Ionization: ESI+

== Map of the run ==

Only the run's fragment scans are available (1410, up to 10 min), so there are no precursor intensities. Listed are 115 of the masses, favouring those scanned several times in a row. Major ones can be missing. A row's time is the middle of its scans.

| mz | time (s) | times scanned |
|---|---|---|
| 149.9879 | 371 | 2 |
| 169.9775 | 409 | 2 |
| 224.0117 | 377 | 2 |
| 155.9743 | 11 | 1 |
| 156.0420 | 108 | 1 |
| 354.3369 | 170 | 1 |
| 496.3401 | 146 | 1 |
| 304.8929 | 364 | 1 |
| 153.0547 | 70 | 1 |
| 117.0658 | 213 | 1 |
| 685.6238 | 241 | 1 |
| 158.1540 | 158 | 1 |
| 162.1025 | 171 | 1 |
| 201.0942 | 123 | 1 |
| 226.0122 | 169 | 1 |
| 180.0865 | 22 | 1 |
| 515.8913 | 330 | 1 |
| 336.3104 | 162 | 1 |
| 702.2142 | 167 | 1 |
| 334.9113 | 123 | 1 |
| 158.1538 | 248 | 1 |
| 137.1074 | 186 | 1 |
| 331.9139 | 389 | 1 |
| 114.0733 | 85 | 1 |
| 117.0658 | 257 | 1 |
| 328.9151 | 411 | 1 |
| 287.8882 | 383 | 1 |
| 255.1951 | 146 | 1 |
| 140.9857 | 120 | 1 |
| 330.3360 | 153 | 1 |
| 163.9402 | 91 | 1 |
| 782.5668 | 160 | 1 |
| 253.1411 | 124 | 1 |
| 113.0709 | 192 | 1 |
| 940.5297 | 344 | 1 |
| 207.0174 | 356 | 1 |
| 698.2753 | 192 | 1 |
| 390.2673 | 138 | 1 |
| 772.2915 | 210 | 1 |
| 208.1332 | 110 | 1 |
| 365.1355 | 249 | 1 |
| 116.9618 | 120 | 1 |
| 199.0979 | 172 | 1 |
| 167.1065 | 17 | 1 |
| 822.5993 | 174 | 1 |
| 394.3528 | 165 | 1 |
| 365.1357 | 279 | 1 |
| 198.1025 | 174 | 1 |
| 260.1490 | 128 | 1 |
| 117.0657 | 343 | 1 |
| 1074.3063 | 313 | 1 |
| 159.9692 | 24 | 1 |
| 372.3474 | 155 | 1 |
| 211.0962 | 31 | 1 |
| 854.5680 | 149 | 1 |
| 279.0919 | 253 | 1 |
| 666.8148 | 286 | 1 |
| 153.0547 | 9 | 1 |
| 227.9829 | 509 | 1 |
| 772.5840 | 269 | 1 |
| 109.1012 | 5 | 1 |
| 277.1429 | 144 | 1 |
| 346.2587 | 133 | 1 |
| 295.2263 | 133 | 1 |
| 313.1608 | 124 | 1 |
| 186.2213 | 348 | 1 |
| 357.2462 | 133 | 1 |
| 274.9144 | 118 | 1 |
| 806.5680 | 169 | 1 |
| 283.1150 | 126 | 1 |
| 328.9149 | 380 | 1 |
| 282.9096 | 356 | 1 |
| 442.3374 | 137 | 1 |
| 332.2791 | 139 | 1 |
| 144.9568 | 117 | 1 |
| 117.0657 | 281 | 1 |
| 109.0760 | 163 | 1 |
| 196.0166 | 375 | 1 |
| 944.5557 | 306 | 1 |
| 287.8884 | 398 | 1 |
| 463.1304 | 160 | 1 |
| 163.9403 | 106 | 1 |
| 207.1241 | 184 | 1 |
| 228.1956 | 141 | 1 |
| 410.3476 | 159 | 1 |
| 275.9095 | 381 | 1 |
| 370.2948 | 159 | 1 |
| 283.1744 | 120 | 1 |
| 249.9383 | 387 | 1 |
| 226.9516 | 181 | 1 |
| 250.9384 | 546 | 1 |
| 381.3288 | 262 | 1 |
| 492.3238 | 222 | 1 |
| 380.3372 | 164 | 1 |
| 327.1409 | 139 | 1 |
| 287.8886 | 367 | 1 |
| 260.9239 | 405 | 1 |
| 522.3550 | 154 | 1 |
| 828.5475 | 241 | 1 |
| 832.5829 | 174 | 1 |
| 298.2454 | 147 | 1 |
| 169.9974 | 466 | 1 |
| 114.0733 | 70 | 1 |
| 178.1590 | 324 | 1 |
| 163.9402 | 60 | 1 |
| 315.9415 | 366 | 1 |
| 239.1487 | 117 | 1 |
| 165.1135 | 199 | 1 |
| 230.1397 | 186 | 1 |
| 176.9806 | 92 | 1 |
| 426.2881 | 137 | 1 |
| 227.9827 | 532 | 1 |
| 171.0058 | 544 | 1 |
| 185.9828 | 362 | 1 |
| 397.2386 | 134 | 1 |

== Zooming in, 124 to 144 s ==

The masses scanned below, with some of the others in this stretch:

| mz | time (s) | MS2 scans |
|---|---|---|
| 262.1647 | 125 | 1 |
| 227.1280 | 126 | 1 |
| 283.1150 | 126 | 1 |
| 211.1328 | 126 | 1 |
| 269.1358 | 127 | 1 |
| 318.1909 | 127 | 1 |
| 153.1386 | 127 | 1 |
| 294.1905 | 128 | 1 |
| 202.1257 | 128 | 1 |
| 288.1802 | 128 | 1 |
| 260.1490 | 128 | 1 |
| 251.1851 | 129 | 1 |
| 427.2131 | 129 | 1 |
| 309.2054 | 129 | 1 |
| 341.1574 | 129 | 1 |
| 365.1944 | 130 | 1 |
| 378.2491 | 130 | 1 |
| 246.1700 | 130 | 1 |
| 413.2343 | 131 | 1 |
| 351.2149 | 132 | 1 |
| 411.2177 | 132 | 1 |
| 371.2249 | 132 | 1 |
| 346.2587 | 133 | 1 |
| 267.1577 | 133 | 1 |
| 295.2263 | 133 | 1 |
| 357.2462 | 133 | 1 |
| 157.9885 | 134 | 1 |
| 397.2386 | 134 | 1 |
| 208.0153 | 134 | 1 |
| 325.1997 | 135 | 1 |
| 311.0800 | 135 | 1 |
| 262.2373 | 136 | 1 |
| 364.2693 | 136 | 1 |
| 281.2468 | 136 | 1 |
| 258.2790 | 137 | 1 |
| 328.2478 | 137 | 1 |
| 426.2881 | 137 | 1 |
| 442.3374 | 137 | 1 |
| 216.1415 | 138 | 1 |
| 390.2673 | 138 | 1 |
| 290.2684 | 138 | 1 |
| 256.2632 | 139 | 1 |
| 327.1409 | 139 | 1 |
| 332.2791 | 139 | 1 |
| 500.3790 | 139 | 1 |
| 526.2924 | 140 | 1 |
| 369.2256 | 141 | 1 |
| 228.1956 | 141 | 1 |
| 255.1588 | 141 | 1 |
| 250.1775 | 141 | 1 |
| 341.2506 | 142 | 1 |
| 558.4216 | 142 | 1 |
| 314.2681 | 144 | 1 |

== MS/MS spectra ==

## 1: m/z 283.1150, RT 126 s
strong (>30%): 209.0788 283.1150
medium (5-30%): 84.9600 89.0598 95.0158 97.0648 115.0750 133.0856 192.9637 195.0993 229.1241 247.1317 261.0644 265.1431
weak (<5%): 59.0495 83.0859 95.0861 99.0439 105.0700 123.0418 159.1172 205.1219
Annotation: The ion is C12H20NaO6+. (p = 0.91).
Ranked candidates for C12H20O6 [M+Na]+: 1-[2,3-bis(2-oxopropoxy)propoxy]propan-2-one, CC(=O)COCC(COCC(C)=O)OCC(C)=O (0.10); 1,2,3-tripropanoylglycerol, CCC(=O)OCC(COC(=O)CC)OC(=O)CC (0.07); other (0.83)
Peaks: m/z 59.0495 C3H7O+; m/z 83.0859 C6H11+; m/z 89.0598 C4H9O2+ (C8H11NaO4 lost); m/z 95.0861 C7H11+ (C5H9NaO6 lost); m/z 97.0648 C6H9O+ (C6H11NaO5 lost); m/z 99.0439 C5H7O2+ (C7H13NaO4 lost); m/z 105.0700 C8H9+; m/z 115.0750 C6H11O2+ (C6H9NaO4 lost); m/z 123.0418 C5H8NaO2+ (C7H12O4 lost); m/z 133.0856 C6H13O3+ (C6H7NaO3 lost); m/z 195.0993 C9H16NaO3+ (C3H4O3 lost); m/z 209.0788 C9H14NaO4+ (C3H6O2 lost); m/z 283.1150 C12H20NaO6+ precursor

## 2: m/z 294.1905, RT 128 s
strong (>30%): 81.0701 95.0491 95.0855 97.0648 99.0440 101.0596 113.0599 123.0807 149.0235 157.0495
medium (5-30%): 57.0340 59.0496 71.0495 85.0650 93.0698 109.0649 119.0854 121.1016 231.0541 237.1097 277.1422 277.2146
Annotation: Ion formula probably C13H28NO6+. This ion alone may not settle the call. (p = 0.53).
Peaks: m/z 57.0340 C3H5O+; m/z 59.0496 C3H7O+; m/z 71.0495 C4H7O+; m/z 81.0701 C6H9+; m/z 85.0650 C5H9O+; m/z 93.0698 C7H9+; m/z 95.0491 C6H7O+; m/z 95.0855 C7H11+; m/z 97.0648 C6H9O+; m/z 99.0440 C5H7O2+; m/z 101.0596 C5H9O2+ (C8H19NO4 lost); m/z 109.0649 C7H9O+; m/z 113.0599 C6H9O2+; m/z 119.0854 C9H11+; m/z 121.1016 C9H13+; m/z 123.0807 C8H11O+; m/z 157.0495 C7H9O4+

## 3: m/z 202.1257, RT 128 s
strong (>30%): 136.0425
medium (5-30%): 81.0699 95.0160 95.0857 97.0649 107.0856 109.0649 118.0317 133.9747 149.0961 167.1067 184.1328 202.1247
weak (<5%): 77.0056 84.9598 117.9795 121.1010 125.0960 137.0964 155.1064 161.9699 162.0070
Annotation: Fragments with one fitting formula: 97.0649 C6H9O+, 95.0857 C7H11+, 81.0699 C6H9+. No formula scored well. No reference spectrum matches.

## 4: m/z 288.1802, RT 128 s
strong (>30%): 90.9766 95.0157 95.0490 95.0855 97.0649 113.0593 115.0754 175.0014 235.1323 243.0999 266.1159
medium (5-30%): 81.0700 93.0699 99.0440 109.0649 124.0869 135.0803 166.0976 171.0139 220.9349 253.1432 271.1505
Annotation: Ion formula probably C14H26NO5+. (p = 0.83).
Peaks: m/z 81.0700 C6H9+; m/z 93.0699 C7H9+ (C7H17NO5 lost); m/z 95.0490 C6H7O+ (C8H19NO4 lost); m/z 95.0855 C7H11+ (C7H15NO5 lost); m/z 97.0649 C6H9O+ (C8H17NO4 lost); m/z 99.0440 C5H7O2+ (C9H19NO3 lost); m/z 109.0649 C7H9O+ (C7H17NO4 lost); m/z 113.0593 C6H9O2+ (C8H17NO3 lost); m/z 115.0754 C6H11O2+ (C8H15NO3 lost); m/z 135.0803 C9H11O+; m/z 235.1323 C14H19O3+ (2 H2O + NH3 lost); m/z 253.1432 C14H21O4+ (H2O + NH3 lost)

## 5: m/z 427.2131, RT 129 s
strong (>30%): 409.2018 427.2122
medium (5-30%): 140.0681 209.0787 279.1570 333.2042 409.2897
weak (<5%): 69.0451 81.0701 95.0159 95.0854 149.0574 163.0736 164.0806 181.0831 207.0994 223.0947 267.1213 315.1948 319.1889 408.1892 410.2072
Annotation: Precursor loses H2O to 409.2018. Fragments with one fitting formula: 95.0854 C7H11+, 81.0701 C6H9+, 69.0451 C3H5N2+. No formula scored well. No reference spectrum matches.

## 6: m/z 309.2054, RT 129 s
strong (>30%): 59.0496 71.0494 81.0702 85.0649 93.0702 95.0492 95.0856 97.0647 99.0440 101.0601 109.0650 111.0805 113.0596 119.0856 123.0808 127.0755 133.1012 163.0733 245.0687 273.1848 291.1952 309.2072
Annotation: Ion formula probably C18H29O4+. (p = 0.90).
Peaks: m/z 59.0496 C3H7O+; m/z 71.0494 C4H7O+; m/z 81.0702 C6H9+; m/z 85.0649 C5H9O+; m/z 93.0702 C7H9+; m/z 95.0492 C6H7O+; m/z 95.0856 C7H11+; m/z 97.0647 C6H9O+; m/z 99.0440 C5H7O2+; m/z 101.0601 C5H9O2+; m/z 109.0650 C7H9O+; m/z 111.0805 C7H11O+ (C11H18O3 lost); m/z 113.0596 C6H9O2+ (C12H20O2 lost); m/z 119.0856 C9H11+ (C9H18O4 lost); m/z 123.0808 C8H11O+ (C10H18O3 lost); m/z 127.0755 C7H11O2+ (C11H18O2 lost); m/z 133.1012 C10H13+ (C8H16O4 lost); m/z 273.1848 C18H25O2+ (2 H2O lost); m/z 291.1952 C18H27O3+ (H2O lost); m/z 309.2072 C18H29O4+ precursor

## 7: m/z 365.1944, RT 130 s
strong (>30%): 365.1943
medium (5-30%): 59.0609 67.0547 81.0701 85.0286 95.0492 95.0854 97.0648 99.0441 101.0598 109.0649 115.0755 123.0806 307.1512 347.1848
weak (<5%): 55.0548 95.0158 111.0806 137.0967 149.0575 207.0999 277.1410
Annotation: Ion formula probably C18H30NaO6+. The call may need more than this one scan. (p = 0.70).
Peaks: m/z 55.0548 C4H7+; m/z 67.0547 C5H7+; m/z 81.0701 C6H9+; m/z 85.0286 C4H5O2+; m/z 95.0492 C6H7O+; m/z 95.0854 C7H11+; m/z 97.0648 C6H9O+; m/z 99.0441 C5H7O2+; m/z 101.0598 C5H9O2+; m/z 109.0649 C7H9O+; m/z 111.0806 C7H11O+; m/z 115.0755 C6H11O2+; m/z 123.0806 C8H11O+; m/z 137.0967 C9H13O+; m/z 149.0575 C7H10NaO2+; m/z 207.0999 C10H16NaO3+ (C8H14O3 lost); m/z 277.1410 C14H22NaO4+ (C4H8O2 lost); m/z 307.1512 C15H24NaO5+ (C3H6O lost); m/z 365.1943 C18H30NaO6+ precursor

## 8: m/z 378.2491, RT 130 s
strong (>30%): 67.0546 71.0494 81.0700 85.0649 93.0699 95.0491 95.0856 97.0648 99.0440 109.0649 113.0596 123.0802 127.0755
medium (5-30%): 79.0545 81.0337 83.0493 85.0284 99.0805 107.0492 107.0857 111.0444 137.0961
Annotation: C18H36NO7+; most likely C18H32O7 as [M+NH4]+. No structure assigned. (p = 0.98).
Peaks: m/z 67.0546 C5H7+; m/z 71.0494 C4H7O+; m/z 79.0545 C6H7+; m/z 81.0337 C5H5O+; m/z 81.0700 C6H9+; m/z 83.0493 C5H7O+; m/z 85.0284 C4H5O2+; m/z 85.0649 C5H9O+; m/z 93.0699 C7H9+; m/z 95.0491 C6H7O+; m/z 95.0856 C7H11+; m/z 97.0648 C6H9O+; m/z 99.0440 C5H7O2+; m/z 99.0805 C6H11O+; m/z 107.0492 C7H7O+; m/z 107.0857 C8H11+; m/z 109.0649 C7H9O+; m/z 111.0444 C6H7O2+; m/z 113.0596 C6H9O2+; m/z 123.0802 C8H11O+; m/z 127.0755 C7H11O2+; m/z 137.0961 C9H13O+

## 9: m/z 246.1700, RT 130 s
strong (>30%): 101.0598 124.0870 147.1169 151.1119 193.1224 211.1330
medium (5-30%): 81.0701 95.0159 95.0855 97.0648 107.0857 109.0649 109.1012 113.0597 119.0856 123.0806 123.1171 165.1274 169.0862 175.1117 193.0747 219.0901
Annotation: C12H24NO4+; most likely C12H20O4 as [M+NH4]+. No structure assigned. (p = 0.96).
Peaks: m/z 81.0701 C6H9+ (C6H15NO4 lost); m/z 95.0855 C7H11+ (C5H13NO4 lost); m/z 97.0648 C6H9O+ (C6H15NO3 lost); m/z 101.0598 C5H9O2+ (C7H15NO2 lost); m/z 107.0857 C8H11+; m/z 109.0649 C7H9O+; m/z 109.1012 C8H13+ (C4H11NO4 lost); m/z 113.0597 C6H9O2+ (C6H15NO2 lost); m/z 119.0856 C9H11+; m/z 123.0806 C8H11O+; m/z 123.1171 C9H15+ (C3H9NO4 lost); m/z 147.1169 C11H15+; m/z 151.1119 C10H15O+; m/z 165.1274 C11H17O+; m/z 169.0862 C9H13O3+; m/z 175.1117 C12H15O+; m/z 193.1224 C12H17O2+ (2 H2O + NH3 lost); m/z 211.1330 C12H19O3+ (H2O + NH3 lost)

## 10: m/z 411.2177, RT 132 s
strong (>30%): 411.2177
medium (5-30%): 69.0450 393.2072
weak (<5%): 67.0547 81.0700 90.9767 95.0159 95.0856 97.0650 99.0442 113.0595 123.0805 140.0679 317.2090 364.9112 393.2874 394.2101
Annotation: Precursor loses H2O to 393.2072. Ranked ion formulas (unconfirmed): C23H28FN4O2+, score 0.76. If right, neutral C23H27FN4O2, [M+H]+. Assuming C23H28FN4O2+: assigned product ions: 393.2072 C23H26FN4O+, 97.0650 C6H9O+, 95.0856 C7H11+, 69.0450 C3H5N2+, 67.0547 C5H7+. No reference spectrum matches.

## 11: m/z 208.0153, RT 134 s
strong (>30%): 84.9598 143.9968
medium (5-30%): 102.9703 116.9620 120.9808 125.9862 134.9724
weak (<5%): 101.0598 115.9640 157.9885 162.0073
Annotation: Reads as inorganic or metal-containing ion. (p = 0.80)

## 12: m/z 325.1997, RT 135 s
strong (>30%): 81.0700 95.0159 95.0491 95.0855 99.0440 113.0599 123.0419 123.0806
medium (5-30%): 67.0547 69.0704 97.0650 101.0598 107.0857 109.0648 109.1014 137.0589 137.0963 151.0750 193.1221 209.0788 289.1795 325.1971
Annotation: The ion is C18H29O5+. A better scan would help confirm this. (p = 0.91).
Peaks: m/z 67.0547 C5H7+; m/z 69.0704 C5H9+; m/z 81.0700 C6H9+; m/z 95.0491 C6H7O+; m/z 95.0855 C7H11+; m/z 97.0650 C6H9O+; m/z 99.0440 C5H7O2+; m/z 101.0598 C5H9O2+; m/z 107.0857 C8H11+; m/z 109.0648 C7H9O+; m/z 109.1014 C8H13+; m/z 113.0599 C6H9O2+; m/z 123.0806 C8H11O+; m/z 137.0589 C8H9O2+ (C10H20O3 lost); m/z 137.0963 C9H13O+ (C9H16O4 lost); m/z 151.0750 C9H11O2+ (C9H18O3 lost); m/z 193.1221 C12H17O2+ (C6H12O3 lost); m/z 289.1795 C18H25O3+ (2 H2O lost); m/z 325.1971 C18H29O5+ precursor

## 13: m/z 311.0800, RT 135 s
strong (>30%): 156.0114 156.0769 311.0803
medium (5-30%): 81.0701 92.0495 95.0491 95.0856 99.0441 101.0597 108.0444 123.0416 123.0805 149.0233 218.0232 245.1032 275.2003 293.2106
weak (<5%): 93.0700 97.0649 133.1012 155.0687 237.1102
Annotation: Level 3: C12H14N4O4S | [M+H]+ | Sulfadimethoxine or isomer | COc1cc(NS(=O)(=O)c2ccc(N)cc2)nc(OC)n1 The isomer Sulfadoxine (COc1ncnc(NS(=O)(=O)c2ccc(N)cc2)c1OC) fits about as well. Compound class: Benzenoids > Benzene and substituted derivatives.
Peaks: m/z 92.0495 C6H6N+; m/z 108.0444 C6H6NO+; m/z 156.0114 C6H6NO2S+ (C6H9N3O2 lost); m/z 156.0769 C6H10N3O2+ (C6H5NO2S lost); m/z 218.0232 C6H8N3O4S+ (C6H7N lost); m/z 245.1032 C12H13N4O2+ (H2O2S lost); m/z 311.0803 C12H15N4O4S+ precursor

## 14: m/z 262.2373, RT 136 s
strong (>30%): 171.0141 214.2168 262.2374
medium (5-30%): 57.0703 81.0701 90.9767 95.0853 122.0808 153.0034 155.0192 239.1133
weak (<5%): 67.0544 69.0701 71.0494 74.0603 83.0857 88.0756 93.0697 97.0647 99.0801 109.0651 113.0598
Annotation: The ion is C14H32NO3+. A better scan would help confirm this.

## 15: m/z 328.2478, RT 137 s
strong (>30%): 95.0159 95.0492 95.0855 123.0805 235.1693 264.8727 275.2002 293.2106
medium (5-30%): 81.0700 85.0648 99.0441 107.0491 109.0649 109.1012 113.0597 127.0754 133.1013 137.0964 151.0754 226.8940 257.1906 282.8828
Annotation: C18H34NO4+; most likely C18H30O4 as [M+NH4]+. No structure assigned. (p = 0.93).
Peaks: m/z 81.0700 C6H9+; m/z 85.0648 C5H9O+; m/z 95.0492 C6H7O+; m/z 95.0855 C7H11+; m/z 99.0441 C5H7O2+; m/z 107.0491 C7H7O+; m/z 109.0649 C7H9O+; m/z 109.1012 C8H13+; m/z 113.0597 C6H9O2+; m/z 123.0805 C8H11O+; m/z 127.0754 C7H11O2+; m/z 133.1013 C10H13+; m/z 137.0964 C9H13O+ (C9H21NO3 lost); m/z 151.0754 C9H11O2+; m/z 235.1693 C15H23O2+; m/z 257.1906 C18H25O+; m/z 275.2002 C18H27O2+ (2 H2O + NH3 lost); m/z 293.2106 C18H29O3+ (H2O + NH3 lost)

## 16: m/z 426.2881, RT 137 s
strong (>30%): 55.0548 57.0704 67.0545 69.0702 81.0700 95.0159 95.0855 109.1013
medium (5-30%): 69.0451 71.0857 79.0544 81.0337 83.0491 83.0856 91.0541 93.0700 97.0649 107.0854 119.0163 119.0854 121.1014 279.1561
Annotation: Fragments with one fitting formula: 121.1014 C9H13+, 119.0854 C9H11+, 109.1013 C8H13+, 107.0854 C8H11+, 97.0649 C6H9O+, 95.0855 C7H11+, 93.0700 C7H9+, 91.0541 C7H7+, 83.0856 C6H11+, 83.0491 C5H7O+, 81.0700 C6H9+, 81.0337 C5H5O+, 79.0544 C6H7+, 71.0857 C5H11+, 69.0702 C5H9+, 69.0451 C3H5N2+, 67.0545 C5H7+, 57.0704 C4H9+, 55.0548 C4H7+. Commonly read as 91.0541 (benzyl or tropylium), though other structures fit. Ranked ion formulas (unconfirmed): C20H44NO6S+, score 0.10. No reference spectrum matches.

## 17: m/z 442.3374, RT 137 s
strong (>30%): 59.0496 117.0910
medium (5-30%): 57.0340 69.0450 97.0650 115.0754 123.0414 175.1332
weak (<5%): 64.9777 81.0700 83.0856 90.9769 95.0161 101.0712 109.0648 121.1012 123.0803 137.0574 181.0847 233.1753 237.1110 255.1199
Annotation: [M+NH4]+ of C21H44O8, probably PPG (7), CC(O)COC(C)COC(C)COC(C)COC(C)COC(C)COC(C)CO. (p = 0.81). Class: Organooxygen compounds.
Ranked candidates for C21H44O8 [M+NH4]+: PPG (7), CC(O)COC(C)COC(C)COC(C)COC(C)COC(C)COC(C)CO (0.81); CC(O)COCC(C)OCC(C)OCC(C)OCC(C)OCC(C)OCC(C)O (0.03); other (0.16)
Peaks: m/z 57.0340 C3H5O+; m/z 59.0496 C3H7O+; m/z 81.0700 C6H9+; m/z 97.0650 C6H9O+; m/z 115.0754 C6H11O2+; m/z 117.0910 C6H13O2+; m/z 175.1332 C9H19O3+

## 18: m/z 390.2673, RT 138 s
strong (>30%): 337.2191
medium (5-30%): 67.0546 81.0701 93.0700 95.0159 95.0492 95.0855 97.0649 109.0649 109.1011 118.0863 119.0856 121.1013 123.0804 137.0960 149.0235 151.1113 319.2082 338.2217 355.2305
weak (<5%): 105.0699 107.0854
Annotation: Precursor loses H2O + NH3 to 355.2305. Ranked ion formulas (unconfirmed): C20H40NO4S+, score 0.88. If right, neutral C20H39NO4S, [M+H]+. Assuming C20H40NO4S+: fragments: 355.2305 C20H35O3S+, 337.2191 C20H33O2S+, 319.2082 C20H31OS+, 151.1113 C10H15O+, 137.0960 C9H13O+, 123.0804 C8H11O+, 121.1013 C9H13+, 119.0856 C9H11+, 118.0863 C5H12NO2+, 109.1011 C8H13+, 109.0649 C7H9O+, 107.0854 C8H11+, 105.0699 C8H9+, 97.0649 C6H9O+, 95.0855 C7H11+, 95.0492 C6H7O+, 95.0159 C2H7O2S+, 93.0700 C7H9+, 81.0701 C6H9+, 67.0546 C5H7+. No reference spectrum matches.

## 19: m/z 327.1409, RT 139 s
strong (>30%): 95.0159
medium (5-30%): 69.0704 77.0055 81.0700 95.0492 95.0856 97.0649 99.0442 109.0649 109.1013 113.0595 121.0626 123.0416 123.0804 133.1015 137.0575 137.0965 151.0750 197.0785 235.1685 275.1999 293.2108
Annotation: Ion formula probably C14H24NaO7+. A better scan would help confirm this.

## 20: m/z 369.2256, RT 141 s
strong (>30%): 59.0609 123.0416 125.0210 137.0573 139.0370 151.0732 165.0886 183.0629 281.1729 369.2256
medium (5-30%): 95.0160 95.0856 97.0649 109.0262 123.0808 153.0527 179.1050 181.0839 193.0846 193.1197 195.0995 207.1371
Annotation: Ion formula probably C18H34NaO6+. (p = 0.56).
Ranked candidates for C18H34O6 [M+Na]+: Sorbitan monolaurate, CCCCCCCCCCCC(=O)OCC(O)C1OCC(O)C1O (0.47); other (0.53)
Peaks: m/z 95.0856 C7H11+; m/z 97.0649 C6H9O+; m/z 109.0262 C4H6NaO2+; m/z 123.0416 C5H8NaO2+; m/z 123.0808 C8H11O+; m/z 125.0210 C4H6NaO3+; m/z 137.0573 C6H10NaO2+; m/z 139.0370 C5H8NaO3+; m/z 151.0732 C7H12NaO2+; m/z 153.0527 C6H10NaO3+; m/z 165.0886 C8H14NaO2+; m/z 179.1050 C9H16NaO2+ (C9H18O4 lost); m/z 181.0839 C8H14NaO3+ (C10H20O3 lost); m/z 183.0629 C7H12NaO4+ (C11H22O2 lost); m/z 193.1197 C10H18NaO2+ (C8H16O4 lost); m/z 195.0995 C9H16NaO3+ (C9H18O3 lost); m/z 281.1729 C14H26NaO4+ (C4H8O2 lost); m/z 369.2256 C18H34NaO6+ precursor

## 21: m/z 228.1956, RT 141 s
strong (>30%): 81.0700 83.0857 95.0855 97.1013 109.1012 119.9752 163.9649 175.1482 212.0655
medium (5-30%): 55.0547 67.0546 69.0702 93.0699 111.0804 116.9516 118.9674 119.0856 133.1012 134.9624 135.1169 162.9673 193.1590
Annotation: The ion is C13H26NO2+. (p = 0.99).
Peaks: m/z 55.0547 C4H7+ (C9H19NO2 lost); m/z 67.0546 C5H7+ (C8H19NO2 lost); m/z 69.0702 C5H9+ (C8H17NO2 lost); m/z 81.0700 C6H9+ (C7H17NO2 lost); m/z 83.0857 C6H11+ (C7H15NO2 lost); m/z 93.0699 C7H9+; m/z 95.0855 C7H11+ (C6H15NO2 lost); m/z 97.1013 C7H13+ (C6H13NO2 lost); m/z 109.1012 C8H13+ (C5H13NO2 lost); m/z 111.0804 C7H11O+ (C6H15NO lost); m/z 119.0856 C9H11+; m/z 133.1012 C10H13+; m/z 135.1169 C10H15+; m/z 175.1482 C13H19+ (2 H2O + NH3 lost); m/z 193.1590 C13H21O+ (H2O + NH3 lost)

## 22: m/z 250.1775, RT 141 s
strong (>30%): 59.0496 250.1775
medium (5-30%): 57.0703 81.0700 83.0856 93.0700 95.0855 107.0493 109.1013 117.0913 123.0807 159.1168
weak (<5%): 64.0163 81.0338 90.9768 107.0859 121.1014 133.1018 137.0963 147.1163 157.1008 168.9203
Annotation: The ion is C13H25NNaO2+. This ion alone may not settle the call. (p = 0.97).
Peaks: m/z 57.0703 C4H9+ (C9H16NNaO2 lost); m/z 59.0496 C3H7O+ (C10H18NNaO lost); m/z 64.0163 C2H3NNa+ (C11H22O2 lost); m/z 81.0338 C5H5O+; m/z 81.0700 C6H9+ (C7H16NNaO2 lost); m/z 83.0856 C6H11+ (C7H14NNaO2 lost); m/z 93.0700 C7H9+; m/z 95.0855 C7H11+ (C6H14NNaO2 lost); m/z 107.0493 C7H7O+; m/z 107.0859 C8H11+; m/z 109.1013 C8H13+ (C5H12NNaO2 lost); m/z 117.0913 C6H13O2+ (C7H12NNa lost); m/z 121.1014 C9H13+; m/z 123.0807 C8H11O+; m/z 159.1168 C12H15+; m/z 250.1775 C13H25NNaO2+ precursor

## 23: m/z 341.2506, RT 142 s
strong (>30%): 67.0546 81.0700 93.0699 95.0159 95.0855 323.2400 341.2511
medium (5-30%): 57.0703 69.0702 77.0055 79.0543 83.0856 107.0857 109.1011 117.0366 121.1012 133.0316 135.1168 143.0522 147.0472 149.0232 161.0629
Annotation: Formula only (level 4): ion C20H37O2S+; adduct uncertain.
Peaks: m/z 57.0703 C4H9+; m/z 67.0546 C5H7+; m/z 69.0702 C5H9+; m/z 77.0055 C2H5OS+; m/z 79.0543 C6H7+; m/z 81.0700 C6H9+; m/z 83.0856 C6H11+; m/z 93.0699 C7H9+; m/z 95.0159 C2H7O2S+; m/z 95.0855 C7H11+; m/z 107.0857 C8H11+; m/z 109.1011 C8H13+; m/z 117.0366 C5H9OS+; m/z 121.1012 C9H13+; m/z 133.0316 C5H9O2S+; m/z 135.1168 C10H15+; m/z 143.0522 C7H11OS+ (C13H26O lost); m/z 147.0472 C6H11O2S+ (C14H26 lost); m/z 161.0629 C7H13O2S+ (C13H24 lost); m/z 323.2400 C20H35OS+ (H2O lost); m/z 341.2511 C20H37O2S+ precursor

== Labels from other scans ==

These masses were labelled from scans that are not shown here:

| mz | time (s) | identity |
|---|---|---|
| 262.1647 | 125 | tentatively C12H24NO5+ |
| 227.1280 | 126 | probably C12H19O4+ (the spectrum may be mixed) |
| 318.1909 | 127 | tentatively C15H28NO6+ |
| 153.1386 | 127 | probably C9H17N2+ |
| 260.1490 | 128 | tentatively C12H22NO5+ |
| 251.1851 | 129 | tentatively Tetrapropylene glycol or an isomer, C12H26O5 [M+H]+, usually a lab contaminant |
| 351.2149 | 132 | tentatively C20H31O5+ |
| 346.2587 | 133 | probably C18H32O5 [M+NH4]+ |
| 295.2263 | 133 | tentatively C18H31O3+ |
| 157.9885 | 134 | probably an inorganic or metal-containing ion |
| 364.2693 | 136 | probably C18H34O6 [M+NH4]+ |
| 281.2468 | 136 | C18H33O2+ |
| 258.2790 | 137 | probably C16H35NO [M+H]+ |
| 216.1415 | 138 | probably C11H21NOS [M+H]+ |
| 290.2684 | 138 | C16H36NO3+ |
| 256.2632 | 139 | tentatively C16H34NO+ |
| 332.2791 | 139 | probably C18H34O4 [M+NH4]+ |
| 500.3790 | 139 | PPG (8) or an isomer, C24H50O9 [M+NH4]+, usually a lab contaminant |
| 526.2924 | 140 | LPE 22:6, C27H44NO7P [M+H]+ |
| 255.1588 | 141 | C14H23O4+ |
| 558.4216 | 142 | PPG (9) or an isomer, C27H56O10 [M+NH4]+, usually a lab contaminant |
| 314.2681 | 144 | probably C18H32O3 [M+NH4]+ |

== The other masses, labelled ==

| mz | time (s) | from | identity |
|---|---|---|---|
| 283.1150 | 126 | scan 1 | C12H20NaO6+ |
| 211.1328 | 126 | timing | probably [M+H-H2O]+ of the molecule that gives 246.1700 (C12H20O4) |
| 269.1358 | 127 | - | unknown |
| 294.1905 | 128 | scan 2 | tentatively C13H28NO6+ |
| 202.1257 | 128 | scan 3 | unknown |
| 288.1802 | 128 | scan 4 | tentatively C14H26NO5+ |
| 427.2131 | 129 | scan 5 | unknown |
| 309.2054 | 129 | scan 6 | tentatively C18H29O4+ |
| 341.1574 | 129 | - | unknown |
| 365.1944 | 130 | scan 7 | tentatively C18H30NaO6+ |
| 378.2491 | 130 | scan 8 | probably C18H32O7 [M+NH4]+ |
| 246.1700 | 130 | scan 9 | probably C12H20O4 [M+NH4]+ |
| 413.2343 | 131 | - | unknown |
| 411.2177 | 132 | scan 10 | unknown |
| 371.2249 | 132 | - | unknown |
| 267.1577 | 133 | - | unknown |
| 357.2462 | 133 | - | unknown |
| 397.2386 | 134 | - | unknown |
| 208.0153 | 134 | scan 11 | probably an inorganic or metal-containing ion |
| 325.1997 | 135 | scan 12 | probably C18H29O5+ |
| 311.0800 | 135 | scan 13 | tentatively Sulfadimethoxine or an isomer, C12H14N4O4S [M+H]+, often an added standard |
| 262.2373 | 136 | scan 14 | probably C14H32NO3+ |
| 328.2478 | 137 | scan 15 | probably C18H30O4 [M+NH4]+ |
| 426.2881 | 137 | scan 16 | unknown |
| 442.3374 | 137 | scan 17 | likely PPG (7), C21H44O8 [M+NH4]+, usually a lab contaminant |
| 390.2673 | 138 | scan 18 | unknown |
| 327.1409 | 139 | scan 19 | tentatively C14H24NaO7+ |
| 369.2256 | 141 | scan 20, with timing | probably [M+Na]+ of the molecule that gives 364.2693 (C18H34O6) |
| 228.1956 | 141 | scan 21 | C13H26NO2+ |
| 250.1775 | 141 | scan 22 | probably C13H25NNaO2+ |
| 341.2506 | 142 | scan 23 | C20H37O2S+ |

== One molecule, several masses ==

- At 130 s, 2 masses probably come from one molecule, C12H20O4: 246.1700 [M+NH4]+ and 211.1328 [M+H-H2O]+.
- At 136 s, 2 masses probably come from one molecule, C18H34O6: 364.2693 [M+NH4]+ and 369.2256 [M+Na]+.